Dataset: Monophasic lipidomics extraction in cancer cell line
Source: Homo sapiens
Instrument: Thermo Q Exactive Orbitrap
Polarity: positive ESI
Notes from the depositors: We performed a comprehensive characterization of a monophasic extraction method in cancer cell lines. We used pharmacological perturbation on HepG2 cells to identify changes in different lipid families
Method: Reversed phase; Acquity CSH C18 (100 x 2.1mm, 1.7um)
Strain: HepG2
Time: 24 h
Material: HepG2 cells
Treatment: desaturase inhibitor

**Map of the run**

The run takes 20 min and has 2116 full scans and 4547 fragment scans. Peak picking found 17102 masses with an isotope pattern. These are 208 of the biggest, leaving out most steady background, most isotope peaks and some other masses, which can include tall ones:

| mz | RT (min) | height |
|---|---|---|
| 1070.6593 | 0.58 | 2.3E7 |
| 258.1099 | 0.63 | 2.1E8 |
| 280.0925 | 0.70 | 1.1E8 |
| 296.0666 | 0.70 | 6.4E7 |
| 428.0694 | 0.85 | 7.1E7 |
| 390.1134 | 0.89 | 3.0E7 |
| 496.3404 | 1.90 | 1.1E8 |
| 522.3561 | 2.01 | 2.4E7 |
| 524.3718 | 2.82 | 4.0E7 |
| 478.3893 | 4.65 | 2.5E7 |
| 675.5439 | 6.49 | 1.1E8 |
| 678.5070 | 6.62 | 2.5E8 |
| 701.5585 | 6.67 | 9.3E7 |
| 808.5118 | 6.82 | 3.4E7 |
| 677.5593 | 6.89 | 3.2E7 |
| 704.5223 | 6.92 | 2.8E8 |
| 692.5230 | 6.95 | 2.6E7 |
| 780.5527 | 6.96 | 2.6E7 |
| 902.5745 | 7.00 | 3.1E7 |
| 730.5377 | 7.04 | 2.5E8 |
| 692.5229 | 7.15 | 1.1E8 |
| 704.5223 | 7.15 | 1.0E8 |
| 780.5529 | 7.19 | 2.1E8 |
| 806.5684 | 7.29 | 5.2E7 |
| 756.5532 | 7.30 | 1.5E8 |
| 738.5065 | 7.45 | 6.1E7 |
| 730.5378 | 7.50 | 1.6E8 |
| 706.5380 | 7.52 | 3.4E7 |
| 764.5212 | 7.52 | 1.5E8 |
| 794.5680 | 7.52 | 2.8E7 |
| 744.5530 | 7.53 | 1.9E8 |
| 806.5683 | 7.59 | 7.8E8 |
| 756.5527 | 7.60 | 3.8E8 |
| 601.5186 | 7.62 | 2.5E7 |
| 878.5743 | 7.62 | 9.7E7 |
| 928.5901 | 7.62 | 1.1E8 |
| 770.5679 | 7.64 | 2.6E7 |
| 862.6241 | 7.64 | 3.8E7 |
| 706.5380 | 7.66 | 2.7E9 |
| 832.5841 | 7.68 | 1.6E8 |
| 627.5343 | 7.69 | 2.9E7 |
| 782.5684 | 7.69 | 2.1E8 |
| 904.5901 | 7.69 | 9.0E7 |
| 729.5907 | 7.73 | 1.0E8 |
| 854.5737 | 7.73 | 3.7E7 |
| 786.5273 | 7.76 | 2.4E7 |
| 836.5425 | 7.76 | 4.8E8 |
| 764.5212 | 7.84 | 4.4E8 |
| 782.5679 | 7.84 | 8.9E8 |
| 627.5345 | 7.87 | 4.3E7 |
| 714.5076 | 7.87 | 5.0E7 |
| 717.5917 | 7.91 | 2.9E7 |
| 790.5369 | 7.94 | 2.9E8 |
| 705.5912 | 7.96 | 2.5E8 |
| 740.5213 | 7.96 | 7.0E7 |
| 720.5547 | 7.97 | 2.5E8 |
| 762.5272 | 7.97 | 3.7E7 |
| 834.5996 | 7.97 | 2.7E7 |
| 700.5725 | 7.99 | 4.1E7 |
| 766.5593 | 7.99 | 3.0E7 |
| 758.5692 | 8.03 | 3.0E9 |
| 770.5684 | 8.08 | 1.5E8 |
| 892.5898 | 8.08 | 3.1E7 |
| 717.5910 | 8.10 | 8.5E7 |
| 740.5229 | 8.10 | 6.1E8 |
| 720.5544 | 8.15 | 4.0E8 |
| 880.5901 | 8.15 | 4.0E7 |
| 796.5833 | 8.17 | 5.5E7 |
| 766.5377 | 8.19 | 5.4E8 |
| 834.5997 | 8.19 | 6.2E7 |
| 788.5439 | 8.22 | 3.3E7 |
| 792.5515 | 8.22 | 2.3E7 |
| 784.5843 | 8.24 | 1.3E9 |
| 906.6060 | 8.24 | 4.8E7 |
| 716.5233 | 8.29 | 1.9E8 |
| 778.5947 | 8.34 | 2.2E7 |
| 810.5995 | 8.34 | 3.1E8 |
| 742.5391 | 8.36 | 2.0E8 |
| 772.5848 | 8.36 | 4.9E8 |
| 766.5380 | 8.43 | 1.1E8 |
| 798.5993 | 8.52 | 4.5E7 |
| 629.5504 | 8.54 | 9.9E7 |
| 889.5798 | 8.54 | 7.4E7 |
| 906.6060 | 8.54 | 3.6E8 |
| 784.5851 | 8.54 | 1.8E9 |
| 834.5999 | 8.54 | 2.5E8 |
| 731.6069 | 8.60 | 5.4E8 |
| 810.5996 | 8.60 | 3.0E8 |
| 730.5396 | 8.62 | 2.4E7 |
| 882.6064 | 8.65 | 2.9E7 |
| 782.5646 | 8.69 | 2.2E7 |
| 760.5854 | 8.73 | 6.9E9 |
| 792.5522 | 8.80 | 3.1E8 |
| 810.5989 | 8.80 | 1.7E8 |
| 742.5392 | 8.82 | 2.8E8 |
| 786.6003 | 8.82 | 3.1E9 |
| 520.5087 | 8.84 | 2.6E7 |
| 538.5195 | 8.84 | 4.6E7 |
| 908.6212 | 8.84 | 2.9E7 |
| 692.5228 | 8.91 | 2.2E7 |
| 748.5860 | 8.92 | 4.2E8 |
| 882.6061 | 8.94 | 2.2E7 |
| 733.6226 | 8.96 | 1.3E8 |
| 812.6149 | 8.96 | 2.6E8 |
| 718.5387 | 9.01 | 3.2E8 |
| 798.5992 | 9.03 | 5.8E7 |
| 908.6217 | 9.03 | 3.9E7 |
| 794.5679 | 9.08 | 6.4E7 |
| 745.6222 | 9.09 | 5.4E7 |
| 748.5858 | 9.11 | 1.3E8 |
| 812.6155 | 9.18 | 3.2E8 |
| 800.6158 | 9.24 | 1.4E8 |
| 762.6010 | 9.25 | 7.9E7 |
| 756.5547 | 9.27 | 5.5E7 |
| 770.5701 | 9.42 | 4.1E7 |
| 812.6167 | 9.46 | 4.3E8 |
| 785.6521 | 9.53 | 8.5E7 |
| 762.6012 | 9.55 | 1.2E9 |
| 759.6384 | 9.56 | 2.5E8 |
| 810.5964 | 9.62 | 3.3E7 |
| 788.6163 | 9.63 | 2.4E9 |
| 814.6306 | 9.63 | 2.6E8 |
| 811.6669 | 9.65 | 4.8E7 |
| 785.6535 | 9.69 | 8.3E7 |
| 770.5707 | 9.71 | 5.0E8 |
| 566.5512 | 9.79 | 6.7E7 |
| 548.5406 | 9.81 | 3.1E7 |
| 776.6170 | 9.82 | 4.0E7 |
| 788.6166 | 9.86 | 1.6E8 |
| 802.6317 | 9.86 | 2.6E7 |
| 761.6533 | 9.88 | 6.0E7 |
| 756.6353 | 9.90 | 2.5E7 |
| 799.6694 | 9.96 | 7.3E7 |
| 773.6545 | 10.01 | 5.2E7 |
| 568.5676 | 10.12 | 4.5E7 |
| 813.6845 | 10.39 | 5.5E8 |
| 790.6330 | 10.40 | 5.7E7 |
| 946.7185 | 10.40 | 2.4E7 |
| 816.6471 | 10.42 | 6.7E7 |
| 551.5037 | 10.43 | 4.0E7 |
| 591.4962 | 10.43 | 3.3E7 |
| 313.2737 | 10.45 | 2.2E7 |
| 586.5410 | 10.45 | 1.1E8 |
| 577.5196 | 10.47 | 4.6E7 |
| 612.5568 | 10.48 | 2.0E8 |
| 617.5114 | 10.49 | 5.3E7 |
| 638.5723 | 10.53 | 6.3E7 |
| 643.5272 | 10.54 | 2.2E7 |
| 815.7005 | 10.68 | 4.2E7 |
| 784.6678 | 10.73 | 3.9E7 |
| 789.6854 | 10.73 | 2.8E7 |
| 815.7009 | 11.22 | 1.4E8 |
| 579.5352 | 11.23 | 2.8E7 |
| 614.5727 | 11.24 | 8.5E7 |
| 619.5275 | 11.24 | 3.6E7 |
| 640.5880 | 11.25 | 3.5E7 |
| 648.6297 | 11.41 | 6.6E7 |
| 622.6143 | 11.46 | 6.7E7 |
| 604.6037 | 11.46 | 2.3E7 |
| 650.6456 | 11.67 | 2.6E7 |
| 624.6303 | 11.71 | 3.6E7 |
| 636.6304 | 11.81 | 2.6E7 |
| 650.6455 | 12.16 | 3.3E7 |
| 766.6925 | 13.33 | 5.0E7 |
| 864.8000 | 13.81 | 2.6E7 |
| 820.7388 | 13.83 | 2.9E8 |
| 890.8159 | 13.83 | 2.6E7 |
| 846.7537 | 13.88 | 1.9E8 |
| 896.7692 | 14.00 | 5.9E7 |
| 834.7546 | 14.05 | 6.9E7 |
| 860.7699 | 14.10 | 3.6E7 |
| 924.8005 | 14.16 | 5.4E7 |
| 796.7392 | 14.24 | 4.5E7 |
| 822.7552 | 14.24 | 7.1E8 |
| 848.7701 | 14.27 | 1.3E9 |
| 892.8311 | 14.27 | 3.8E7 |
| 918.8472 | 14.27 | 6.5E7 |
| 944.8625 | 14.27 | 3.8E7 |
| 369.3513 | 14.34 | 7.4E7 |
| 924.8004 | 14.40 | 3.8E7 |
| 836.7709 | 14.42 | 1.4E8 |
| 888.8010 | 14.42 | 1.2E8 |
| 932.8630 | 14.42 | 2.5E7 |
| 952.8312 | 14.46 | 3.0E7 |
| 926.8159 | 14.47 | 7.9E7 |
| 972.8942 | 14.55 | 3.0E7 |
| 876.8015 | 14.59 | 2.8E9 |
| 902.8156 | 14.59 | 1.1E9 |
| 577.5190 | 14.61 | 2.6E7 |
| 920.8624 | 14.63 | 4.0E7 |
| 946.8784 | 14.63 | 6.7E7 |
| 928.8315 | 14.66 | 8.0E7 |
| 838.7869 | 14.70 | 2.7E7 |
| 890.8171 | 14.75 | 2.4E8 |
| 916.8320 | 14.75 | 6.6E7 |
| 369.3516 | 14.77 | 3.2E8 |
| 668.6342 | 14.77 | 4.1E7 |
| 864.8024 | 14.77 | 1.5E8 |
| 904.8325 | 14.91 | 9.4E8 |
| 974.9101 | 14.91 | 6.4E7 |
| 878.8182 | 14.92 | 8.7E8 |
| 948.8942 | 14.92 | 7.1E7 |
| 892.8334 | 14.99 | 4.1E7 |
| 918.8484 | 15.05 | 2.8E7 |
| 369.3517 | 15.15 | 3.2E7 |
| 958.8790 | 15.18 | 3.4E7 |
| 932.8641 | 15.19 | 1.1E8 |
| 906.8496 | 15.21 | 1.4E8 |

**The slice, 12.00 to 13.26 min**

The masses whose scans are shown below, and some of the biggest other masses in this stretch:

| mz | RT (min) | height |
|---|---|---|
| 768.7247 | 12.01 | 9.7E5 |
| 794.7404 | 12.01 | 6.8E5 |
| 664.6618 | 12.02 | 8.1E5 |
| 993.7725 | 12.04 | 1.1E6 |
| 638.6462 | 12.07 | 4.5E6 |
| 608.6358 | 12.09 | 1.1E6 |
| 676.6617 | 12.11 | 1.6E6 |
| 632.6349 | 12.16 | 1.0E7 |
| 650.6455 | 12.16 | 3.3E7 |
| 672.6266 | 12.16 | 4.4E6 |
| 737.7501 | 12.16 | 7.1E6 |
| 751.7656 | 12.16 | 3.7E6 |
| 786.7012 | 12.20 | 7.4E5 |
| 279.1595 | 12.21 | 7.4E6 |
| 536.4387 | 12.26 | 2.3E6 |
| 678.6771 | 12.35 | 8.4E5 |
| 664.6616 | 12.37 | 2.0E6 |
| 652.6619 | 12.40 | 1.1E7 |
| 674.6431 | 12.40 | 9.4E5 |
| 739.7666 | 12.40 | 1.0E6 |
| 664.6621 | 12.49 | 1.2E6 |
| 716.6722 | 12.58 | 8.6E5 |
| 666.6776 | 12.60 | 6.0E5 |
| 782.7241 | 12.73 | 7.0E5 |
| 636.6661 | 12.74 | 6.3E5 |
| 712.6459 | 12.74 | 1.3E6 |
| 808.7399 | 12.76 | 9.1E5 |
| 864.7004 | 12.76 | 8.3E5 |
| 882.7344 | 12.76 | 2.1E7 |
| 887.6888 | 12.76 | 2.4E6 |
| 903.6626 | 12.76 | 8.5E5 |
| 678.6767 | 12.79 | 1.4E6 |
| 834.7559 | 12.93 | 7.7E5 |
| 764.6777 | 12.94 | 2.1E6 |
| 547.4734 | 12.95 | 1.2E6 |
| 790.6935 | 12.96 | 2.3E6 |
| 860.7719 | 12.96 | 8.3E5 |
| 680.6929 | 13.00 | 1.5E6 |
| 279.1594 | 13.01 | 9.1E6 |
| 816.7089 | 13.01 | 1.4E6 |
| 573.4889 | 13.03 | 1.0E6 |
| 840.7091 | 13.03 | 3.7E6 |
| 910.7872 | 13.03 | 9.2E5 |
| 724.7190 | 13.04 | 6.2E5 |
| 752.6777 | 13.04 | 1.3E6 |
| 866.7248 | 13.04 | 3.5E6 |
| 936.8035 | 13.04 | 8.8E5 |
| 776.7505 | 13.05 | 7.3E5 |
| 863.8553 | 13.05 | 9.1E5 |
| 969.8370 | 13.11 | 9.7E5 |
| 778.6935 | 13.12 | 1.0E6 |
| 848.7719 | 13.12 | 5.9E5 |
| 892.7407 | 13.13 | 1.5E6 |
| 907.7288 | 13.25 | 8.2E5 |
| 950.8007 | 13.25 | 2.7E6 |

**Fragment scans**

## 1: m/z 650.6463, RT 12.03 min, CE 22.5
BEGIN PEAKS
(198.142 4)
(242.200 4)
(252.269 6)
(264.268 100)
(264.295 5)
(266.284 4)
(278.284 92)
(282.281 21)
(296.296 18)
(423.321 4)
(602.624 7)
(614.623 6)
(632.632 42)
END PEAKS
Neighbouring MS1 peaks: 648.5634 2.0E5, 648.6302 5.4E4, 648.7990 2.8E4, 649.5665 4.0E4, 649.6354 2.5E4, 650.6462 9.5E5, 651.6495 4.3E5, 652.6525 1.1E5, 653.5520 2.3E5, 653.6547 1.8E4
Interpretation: Assigned ions: 632.632 C42H82NO2+, 602.624 C41H80NO+, 296.296 C19H38NO+, 282.281 C18H36NO+, 278.284 C19H36N+, 264.268 C18H34N+. Lipid: Cer 42:1;O2 (C42H83NO3, [M+H]+).

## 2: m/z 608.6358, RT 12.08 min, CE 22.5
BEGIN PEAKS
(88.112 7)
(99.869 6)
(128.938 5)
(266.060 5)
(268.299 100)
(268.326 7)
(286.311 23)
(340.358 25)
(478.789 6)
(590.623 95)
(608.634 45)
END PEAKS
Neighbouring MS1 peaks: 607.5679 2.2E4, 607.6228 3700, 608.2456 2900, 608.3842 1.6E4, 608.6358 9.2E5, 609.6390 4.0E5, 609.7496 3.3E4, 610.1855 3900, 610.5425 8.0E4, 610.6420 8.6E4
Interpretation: Assigned product ions: 590.623 C40H80NO+, 268.299 C18H38N+. C40H82NO2+; most likely C40H81NO2 as [M+H]+. No structure assigned. Estimated probability 0.99. Likely class: Fatty Acyls.

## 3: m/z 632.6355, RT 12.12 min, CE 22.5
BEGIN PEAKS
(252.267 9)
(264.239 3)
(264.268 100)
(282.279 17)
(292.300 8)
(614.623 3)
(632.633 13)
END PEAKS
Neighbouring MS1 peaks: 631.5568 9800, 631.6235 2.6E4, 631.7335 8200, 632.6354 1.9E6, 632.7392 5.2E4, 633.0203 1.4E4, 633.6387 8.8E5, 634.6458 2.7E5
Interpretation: Comes out with scan 1, and together they fit one molecule, C42H83NO3, as [M+H]+ there and [M+H-H2O]+ here. The ion is then C42H82NO2+.

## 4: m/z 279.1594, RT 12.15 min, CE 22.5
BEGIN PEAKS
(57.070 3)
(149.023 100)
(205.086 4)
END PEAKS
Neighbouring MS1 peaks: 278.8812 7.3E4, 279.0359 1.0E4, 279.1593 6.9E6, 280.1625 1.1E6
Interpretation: Composition C16H23O4+; not identified further. Estimated probability 1.00. Likely class: Benzene and substituted derivatives.
Structure candidates for C16H22O4 [M+H]+, most likely first: Dibutyl phthalate, CCCCOC(=O)c1ccccc1C(=O)OCCCC 0.44 | Diisobutyl phthalate, CC(C)COC(=O)c1ccccc1C(=O)OCC(C)C 0.06 | Butyl isobutyl phthalate, CCCCOC(=O)c1ccccc1C(=O)OCC(C)C 0.06 | Octyl hydrogen phthalate, CCCCCCCCOC(=O)c1ccccc1C(=O)O 0.04 | not listed 0.40

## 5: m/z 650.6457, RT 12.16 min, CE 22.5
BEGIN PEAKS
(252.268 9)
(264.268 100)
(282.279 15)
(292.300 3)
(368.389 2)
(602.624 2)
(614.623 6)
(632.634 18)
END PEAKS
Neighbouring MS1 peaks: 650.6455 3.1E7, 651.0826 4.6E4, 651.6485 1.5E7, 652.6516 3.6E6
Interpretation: Fragment formulas: 632.634 C42H82NO2+, 264.268 C18H34N+. Fragments are those of a ceramide. Mass fits Cer 18:1;O2/24:0, C42H83NO3, as [M+H]+.

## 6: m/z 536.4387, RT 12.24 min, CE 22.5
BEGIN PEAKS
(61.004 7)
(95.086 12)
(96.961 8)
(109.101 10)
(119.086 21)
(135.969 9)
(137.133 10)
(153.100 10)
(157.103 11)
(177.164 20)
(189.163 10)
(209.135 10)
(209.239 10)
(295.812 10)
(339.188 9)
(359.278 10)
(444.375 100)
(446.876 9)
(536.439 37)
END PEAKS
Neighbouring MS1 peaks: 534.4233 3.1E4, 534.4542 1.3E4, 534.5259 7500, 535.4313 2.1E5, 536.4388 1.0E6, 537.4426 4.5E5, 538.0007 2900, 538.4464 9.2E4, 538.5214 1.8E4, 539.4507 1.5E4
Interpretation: Low-mass fragments fit 137.133 C10H17+, 119.086 C9H11+, 109.101 C8H13+, 95.086 C7H11+. No formula scored well. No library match.

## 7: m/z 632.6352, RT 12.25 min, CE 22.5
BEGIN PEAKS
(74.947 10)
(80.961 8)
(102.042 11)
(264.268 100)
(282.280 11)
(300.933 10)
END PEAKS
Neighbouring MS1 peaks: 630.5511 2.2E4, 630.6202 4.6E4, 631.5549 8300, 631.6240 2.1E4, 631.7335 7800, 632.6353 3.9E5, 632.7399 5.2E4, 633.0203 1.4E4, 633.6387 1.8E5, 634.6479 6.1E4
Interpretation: This mass peaks at the same time as that of scan 1, and the two masses fit one molecule, C42H83NO3, as [M+H]+ there and [M+H-H2O]+ here. Peaks explained: 282.280 C18H36NO+, 264.268 C18H34N+. Fragments are those of a ceramide. Mass fits Cer 18:1;O2/24:0, C42H83NO3, as [M+H-H2O]+.

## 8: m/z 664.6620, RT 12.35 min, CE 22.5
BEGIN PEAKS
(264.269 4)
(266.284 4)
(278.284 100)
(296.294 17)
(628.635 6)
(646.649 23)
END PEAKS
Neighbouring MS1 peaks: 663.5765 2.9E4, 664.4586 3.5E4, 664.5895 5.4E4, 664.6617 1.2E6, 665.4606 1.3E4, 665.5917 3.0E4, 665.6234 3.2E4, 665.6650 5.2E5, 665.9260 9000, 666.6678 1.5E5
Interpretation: C43H86NO3+; most likely C43H85NO3 as [M+H]+. No structure assigned. Estimated probability 0.96. Likely class: Sphingolipids.

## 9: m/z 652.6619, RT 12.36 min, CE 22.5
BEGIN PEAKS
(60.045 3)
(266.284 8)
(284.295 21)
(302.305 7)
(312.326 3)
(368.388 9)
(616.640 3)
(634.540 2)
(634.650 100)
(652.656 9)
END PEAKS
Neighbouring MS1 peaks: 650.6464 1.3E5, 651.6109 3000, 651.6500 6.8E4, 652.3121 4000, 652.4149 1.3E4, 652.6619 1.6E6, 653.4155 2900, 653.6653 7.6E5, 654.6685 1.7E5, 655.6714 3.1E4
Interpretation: Lipid Cer 42:0;O2 (C42H85NO3, [M+H]+), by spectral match. Compound class: ceramide.

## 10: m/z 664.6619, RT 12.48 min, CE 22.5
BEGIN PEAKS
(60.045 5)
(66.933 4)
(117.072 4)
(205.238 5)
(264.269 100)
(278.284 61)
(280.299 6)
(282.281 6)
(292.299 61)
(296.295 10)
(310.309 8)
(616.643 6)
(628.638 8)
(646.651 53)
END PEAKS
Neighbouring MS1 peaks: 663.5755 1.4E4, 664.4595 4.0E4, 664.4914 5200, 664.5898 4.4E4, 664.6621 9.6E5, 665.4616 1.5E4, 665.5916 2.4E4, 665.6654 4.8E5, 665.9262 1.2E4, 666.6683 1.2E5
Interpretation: Assigned ions: 646.651 C43H84NO2+, 628.638 C43H82NO+, 296.295 C19H38NO+, 292.299 C20H38N+, 278.284 C19H36N+, 264.269 C18H34N+. Cer 43:1;O2, C43H85NO3, [M+H]+; ceramide by its class-specific fragments.

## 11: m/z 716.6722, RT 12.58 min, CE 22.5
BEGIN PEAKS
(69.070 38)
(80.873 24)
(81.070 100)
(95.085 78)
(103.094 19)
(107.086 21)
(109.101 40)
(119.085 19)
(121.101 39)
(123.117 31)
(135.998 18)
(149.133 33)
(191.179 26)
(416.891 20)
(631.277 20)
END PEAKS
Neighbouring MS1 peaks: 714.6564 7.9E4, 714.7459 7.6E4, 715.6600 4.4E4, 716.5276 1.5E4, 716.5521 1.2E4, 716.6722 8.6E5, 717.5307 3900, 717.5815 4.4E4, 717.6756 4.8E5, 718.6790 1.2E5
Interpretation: Ranked ion formulas (unconfirmed): C50H86NO+, score 0.85. If right, neutral C50H82O, [M+NH4]+. If C50H86NO+: assigned ions: 121.101 C9H13+, 109.101 C8H13+, 95.085 C7H11+, 81.070 C6H9+. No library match.

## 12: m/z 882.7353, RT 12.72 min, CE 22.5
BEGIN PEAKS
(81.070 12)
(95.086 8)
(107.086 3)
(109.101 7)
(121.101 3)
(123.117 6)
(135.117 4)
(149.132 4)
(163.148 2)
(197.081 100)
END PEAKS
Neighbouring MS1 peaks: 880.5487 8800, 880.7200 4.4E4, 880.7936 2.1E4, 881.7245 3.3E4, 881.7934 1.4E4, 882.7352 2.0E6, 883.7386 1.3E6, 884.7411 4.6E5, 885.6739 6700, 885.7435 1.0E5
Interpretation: Fragment formulas: 197.081 C10H13O4+, 95.086 C7H11+, 81.070 C6H9+. Likely Ubiquinol, COc1c(O)c(C)c(CC=C(C)CCC=C(C)CCC=C(C)CCC=C(C)CCC=C(C)CCC=C(C)CCC=C(C)CCC=C(C)CCC=C(C)CCC=C(C)C)c(O)c1OC (C59H92O4, [M+NH4]+). Estimated probability 0.74. Likely class: Prenol lipids.
Structure candidates for C59H92O4 [M+NH4]+, most likely first: Ubiquinol, COc1c(O)c(C)c(CC=C(C)CCC=C(C)CCC=C(C)CCC=C(C)CCC=C(C)CCC=C(C)CCC=C(C)CCC=C(C)CCC=C(C)CCC=C(C)C)c(O)c1OC 0.74 | not listed 0.26

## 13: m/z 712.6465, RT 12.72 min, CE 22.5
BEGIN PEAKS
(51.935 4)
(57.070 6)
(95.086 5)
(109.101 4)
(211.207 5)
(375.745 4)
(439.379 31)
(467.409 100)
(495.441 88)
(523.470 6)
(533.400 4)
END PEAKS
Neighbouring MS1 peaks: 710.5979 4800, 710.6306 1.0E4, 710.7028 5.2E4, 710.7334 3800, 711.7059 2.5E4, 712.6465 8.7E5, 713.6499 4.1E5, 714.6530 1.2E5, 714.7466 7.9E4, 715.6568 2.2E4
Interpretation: Assigned ions: 495.441 C31H59O4+, 467.409 C29H55O4+. Lipid: TG 40:0 (C43H82O6, [M+NH4]+).

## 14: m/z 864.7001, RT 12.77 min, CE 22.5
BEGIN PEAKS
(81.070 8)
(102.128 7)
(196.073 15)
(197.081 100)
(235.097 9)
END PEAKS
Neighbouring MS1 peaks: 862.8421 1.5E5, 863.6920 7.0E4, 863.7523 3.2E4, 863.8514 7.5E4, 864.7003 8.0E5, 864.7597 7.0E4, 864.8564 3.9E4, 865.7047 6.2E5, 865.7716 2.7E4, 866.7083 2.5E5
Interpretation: Low-mass fragments fit 102.128 C6H16N+, 81.070 C6H9+. No formula scored well. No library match.

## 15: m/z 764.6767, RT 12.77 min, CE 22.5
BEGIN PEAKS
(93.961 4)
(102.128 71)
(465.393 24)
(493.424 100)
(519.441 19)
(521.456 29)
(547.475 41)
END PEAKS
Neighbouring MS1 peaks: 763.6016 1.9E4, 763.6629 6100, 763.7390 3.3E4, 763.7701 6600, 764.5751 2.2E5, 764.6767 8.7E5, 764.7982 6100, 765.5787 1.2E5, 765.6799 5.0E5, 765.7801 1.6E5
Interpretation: Composition C47H90NO6+; not identified further. Estimated probability 1.00. Likely class: Glycerolipids.

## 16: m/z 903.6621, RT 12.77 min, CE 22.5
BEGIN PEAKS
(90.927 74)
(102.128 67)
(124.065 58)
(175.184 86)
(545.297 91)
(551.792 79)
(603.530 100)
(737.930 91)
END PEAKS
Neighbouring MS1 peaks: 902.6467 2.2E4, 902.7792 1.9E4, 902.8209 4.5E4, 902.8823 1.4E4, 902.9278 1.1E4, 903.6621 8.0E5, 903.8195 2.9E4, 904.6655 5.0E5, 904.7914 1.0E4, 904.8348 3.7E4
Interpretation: Elutes with scan 12, and the two masses fit one molecule, C59H92O4, as [M+NH4]+ there and [M+K]+ here. The ion is then C59H92KO4+.

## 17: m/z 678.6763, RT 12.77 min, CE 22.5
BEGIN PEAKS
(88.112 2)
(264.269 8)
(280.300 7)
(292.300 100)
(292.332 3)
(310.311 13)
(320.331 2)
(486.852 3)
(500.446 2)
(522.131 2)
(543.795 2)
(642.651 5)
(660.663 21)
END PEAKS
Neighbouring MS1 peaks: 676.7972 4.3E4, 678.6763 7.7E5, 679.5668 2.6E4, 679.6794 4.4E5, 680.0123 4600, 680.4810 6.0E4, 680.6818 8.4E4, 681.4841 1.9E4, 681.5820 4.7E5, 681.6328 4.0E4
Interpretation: C44H88NO3+; most likely C44H87NO3 as [M+H]+. No structure assigned. Estimated probability 0.98.

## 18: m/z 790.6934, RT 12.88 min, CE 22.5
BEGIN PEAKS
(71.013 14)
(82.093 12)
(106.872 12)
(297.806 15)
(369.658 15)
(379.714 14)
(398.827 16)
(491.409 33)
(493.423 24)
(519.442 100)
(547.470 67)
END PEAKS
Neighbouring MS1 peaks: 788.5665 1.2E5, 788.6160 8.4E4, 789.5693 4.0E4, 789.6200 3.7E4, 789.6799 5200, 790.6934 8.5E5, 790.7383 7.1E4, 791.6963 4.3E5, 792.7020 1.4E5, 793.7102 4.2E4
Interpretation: triacylglycerol; TG 46:3; C49H88O6; [M+NH4]+. Only the total of carbons and double bonds is known.

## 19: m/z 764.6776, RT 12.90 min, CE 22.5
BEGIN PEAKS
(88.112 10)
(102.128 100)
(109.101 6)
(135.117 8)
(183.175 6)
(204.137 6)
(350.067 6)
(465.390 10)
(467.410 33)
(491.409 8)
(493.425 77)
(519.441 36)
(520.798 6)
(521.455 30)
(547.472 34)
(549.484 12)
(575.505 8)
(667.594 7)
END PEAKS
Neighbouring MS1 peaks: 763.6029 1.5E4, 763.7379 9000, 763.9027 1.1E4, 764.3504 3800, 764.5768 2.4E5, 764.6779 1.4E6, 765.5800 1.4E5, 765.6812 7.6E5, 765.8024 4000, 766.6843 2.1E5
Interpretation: Composition C47H90NO6+; not identified further. Estimated probability 1.00. Likely class: Glycerolipids.

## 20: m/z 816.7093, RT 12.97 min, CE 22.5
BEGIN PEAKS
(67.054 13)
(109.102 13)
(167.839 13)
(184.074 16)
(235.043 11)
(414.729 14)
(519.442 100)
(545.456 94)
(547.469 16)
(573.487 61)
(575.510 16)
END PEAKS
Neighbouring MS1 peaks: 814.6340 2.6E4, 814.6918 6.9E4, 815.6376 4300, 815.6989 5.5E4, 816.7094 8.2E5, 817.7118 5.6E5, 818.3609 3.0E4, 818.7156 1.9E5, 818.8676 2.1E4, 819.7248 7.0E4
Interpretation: Assigned ions: 573.487 C37H65O4+, 545.456 C35H61O4+, 519.442 C33H59O4+, 109.102 C8H13+, 67.054 C5H7+. Lipid: TG 48:4 (C51H90O6, [M+NH4]+).

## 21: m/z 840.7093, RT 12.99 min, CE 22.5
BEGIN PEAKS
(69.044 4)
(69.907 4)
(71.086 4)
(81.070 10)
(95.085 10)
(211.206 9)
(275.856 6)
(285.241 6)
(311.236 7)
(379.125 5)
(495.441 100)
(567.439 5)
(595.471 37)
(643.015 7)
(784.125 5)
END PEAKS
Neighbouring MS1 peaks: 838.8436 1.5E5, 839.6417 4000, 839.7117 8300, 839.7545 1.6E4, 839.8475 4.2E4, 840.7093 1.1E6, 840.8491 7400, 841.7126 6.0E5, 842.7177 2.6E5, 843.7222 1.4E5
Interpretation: Level 3: TG 50:6 | C53H90O6 | [M+NH4]+.

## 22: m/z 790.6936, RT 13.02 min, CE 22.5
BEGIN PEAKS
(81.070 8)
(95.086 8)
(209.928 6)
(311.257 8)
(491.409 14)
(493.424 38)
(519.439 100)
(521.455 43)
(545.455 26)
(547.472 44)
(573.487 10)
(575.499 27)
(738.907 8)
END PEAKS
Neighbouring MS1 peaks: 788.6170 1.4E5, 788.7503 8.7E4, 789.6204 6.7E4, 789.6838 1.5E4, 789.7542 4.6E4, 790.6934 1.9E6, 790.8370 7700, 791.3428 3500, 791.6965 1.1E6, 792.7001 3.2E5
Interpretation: triacylglycerol; TG 46:3; C49H88O6; [M+NH4]+.

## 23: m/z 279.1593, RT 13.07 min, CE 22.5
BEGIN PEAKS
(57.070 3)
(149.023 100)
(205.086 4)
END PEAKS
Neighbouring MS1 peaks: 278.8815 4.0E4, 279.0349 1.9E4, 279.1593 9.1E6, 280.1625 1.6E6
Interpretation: C16H23O4+; most likely C16H22O4 as [M+H]+. No structure assigned. Estimated probability 0.72. Likely class: Benzene and substituted derivatives.
Structure candidates for C16H22O4 [M+H]+, most likely first: Dibutyl phthalate, CCCCOC(=O)c1ccccc1C(=O)OCCCC 0.44 | Diisobutyl phthalate, CC(C)COC(=O)c1ccccc1C(=O)OCC(C)C 0.07 | Butyl isobutyl phthalate, CCCCOC(=O)c1ccccc1C(=O)OCC(C)C 0.06 | Octyl hydrogen phthalate, CCCCCCCCOC(=O)c1ccccc1C(=O)O 0.04 | not listed 0.39

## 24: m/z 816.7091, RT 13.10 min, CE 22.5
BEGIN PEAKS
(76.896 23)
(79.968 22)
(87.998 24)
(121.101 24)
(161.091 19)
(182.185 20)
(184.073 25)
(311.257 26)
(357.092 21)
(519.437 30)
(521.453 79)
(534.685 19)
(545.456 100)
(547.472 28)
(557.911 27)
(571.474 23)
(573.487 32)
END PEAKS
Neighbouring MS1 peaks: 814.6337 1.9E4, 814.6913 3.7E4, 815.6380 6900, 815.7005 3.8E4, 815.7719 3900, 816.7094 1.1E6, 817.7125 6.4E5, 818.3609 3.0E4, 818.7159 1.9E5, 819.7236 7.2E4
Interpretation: triacylglycerol; TG 48:4; C51H90O6; [M+NH4]+.

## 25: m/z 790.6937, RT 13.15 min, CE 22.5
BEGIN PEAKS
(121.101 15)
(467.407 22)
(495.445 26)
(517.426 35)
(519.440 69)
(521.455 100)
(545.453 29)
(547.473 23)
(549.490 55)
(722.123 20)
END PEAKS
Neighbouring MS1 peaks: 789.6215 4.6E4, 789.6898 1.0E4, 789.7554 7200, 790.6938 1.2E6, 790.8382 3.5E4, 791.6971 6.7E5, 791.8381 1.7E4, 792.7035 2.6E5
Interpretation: [M+NH4]+ of TG 46:3, C49H88O6 (rule-based lipid annotation).

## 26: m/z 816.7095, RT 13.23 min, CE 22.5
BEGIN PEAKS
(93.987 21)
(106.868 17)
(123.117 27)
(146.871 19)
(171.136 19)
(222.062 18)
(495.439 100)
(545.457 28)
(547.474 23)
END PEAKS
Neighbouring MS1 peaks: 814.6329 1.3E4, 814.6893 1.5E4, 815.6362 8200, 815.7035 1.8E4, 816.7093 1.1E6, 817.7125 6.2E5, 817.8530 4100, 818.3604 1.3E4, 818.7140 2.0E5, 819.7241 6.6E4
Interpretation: [M+NH4]+ of TG 48:4, C51H90O6 (rule-based lipid annotation). Sum composition; the individual chains are not resolved.

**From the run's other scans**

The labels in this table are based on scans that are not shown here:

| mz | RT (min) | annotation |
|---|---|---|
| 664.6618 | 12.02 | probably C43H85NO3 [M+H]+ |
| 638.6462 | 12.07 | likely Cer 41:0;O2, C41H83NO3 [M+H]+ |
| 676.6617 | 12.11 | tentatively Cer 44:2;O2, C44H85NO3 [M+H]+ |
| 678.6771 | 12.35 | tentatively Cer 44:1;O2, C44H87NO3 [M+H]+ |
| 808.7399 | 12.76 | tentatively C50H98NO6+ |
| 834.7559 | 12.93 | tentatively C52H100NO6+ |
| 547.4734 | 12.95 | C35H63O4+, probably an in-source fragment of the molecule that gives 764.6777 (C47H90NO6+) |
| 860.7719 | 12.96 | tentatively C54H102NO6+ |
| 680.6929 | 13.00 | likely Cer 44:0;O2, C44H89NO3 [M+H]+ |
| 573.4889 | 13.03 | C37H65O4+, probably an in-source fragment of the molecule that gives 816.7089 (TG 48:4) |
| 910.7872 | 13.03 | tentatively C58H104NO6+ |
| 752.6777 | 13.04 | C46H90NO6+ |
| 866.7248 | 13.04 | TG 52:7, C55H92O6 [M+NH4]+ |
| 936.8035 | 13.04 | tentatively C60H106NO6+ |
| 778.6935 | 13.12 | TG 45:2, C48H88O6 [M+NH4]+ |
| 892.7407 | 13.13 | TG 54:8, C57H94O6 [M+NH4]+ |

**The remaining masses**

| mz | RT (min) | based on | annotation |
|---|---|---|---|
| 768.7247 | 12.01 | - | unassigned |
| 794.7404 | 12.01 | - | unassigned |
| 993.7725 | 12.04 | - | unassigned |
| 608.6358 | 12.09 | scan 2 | probably C40H81NO2 [M+H]+ |
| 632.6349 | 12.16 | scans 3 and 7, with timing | probably [M+H-H2O]+ of the molecule that gives 650.6455 (Cer 42:1;O2) |
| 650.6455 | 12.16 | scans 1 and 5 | Cer 42:1;O2, C42H83NO3 [M+H]+ |
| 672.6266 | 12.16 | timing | probably [M+Na]+ of the molecule that gives 650.6455 (Cer 42:1;O2) |
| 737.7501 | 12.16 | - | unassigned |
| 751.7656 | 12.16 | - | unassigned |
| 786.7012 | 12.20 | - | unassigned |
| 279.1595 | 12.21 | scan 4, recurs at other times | C16H23O4+ (perhaps background, or a peak's tail) |
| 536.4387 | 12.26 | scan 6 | unassigned |
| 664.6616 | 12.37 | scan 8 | probably C43H85NO3 [M+H]+ |
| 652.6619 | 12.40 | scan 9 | putatively Cer 42:0;O2, C42H85NO3 [M+H]+ |
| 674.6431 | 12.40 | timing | probably [M+Na]+ of the molecule that gives 652.6619 (putatively Cer 42:0;O2) |
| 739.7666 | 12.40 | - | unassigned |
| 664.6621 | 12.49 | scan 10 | Cer 43:1;O2, C43H85NO3 [M+H]+ |
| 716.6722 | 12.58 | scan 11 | unassigned |
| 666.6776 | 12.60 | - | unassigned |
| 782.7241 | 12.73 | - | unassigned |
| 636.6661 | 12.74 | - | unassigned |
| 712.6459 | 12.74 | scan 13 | TG 40:0, C43H82O6 [M+NH4]+ |
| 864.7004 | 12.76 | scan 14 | unassigned |
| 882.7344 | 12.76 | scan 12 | likely Ubiquinol, C59H92O4 [M+NH4]+ |
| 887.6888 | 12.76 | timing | probably [M+Na]+ of the molecule that gives 882.7344 (likely Ubiquinol) |
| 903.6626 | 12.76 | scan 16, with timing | probably [M+K]+ of the molecule that gives 882.7344 (likely Ubiquinol) |
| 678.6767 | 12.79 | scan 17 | probably C44H87NO3 [M+H]+ |
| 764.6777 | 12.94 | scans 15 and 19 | C47H90NO6+ |
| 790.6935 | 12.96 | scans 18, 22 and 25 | TG 46:3, C49H88O6 [M+NH4]+ |
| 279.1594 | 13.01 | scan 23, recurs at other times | probably C16H22O4 [M+H]+ (perhaps background, or a peak's tail) |
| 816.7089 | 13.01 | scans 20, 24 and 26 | TG 48:4, C51H90O6 [M+NH4]+ |
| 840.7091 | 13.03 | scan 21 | TG 50:6, C53H90O6 [M+NH4]+ |
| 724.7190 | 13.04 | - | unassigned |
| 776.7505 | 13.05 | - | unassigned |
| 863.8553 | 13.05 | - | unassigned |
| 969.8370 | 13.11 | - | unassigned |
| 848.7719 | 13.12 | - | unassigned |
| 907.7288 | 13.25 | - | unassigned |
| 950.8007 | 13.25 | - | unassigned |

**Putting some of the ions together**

- At 12.16 min, 3 masses probably come from one molecule, Cer 42:1;O2 (C42H83NO3): 650.6455 [M+H]+, 672.6266 [M+Na]+ and 632.6349 [M+H-H2O]+.
- At 12.40 min, 2 masses probably come from one molecule, putatively Cer 42:0;O2 (C42H85NO3): 652.6619 [M+H]+ and 674.6431 [M+Na]+.
- At 12.76 min, 3 masses probably come from one molecule, likely Ubiquinol (C59H92O4): 882.7344 [M+NH4]+, 887.6888 [M+Na]+ and 903.6626 [M+K]+.
- At 13.01 min, 2 masses probably come from one molecule, TG 48:4 (C51H90O6): 816.7089 [M+NH4]+ and 573.4889 fragment.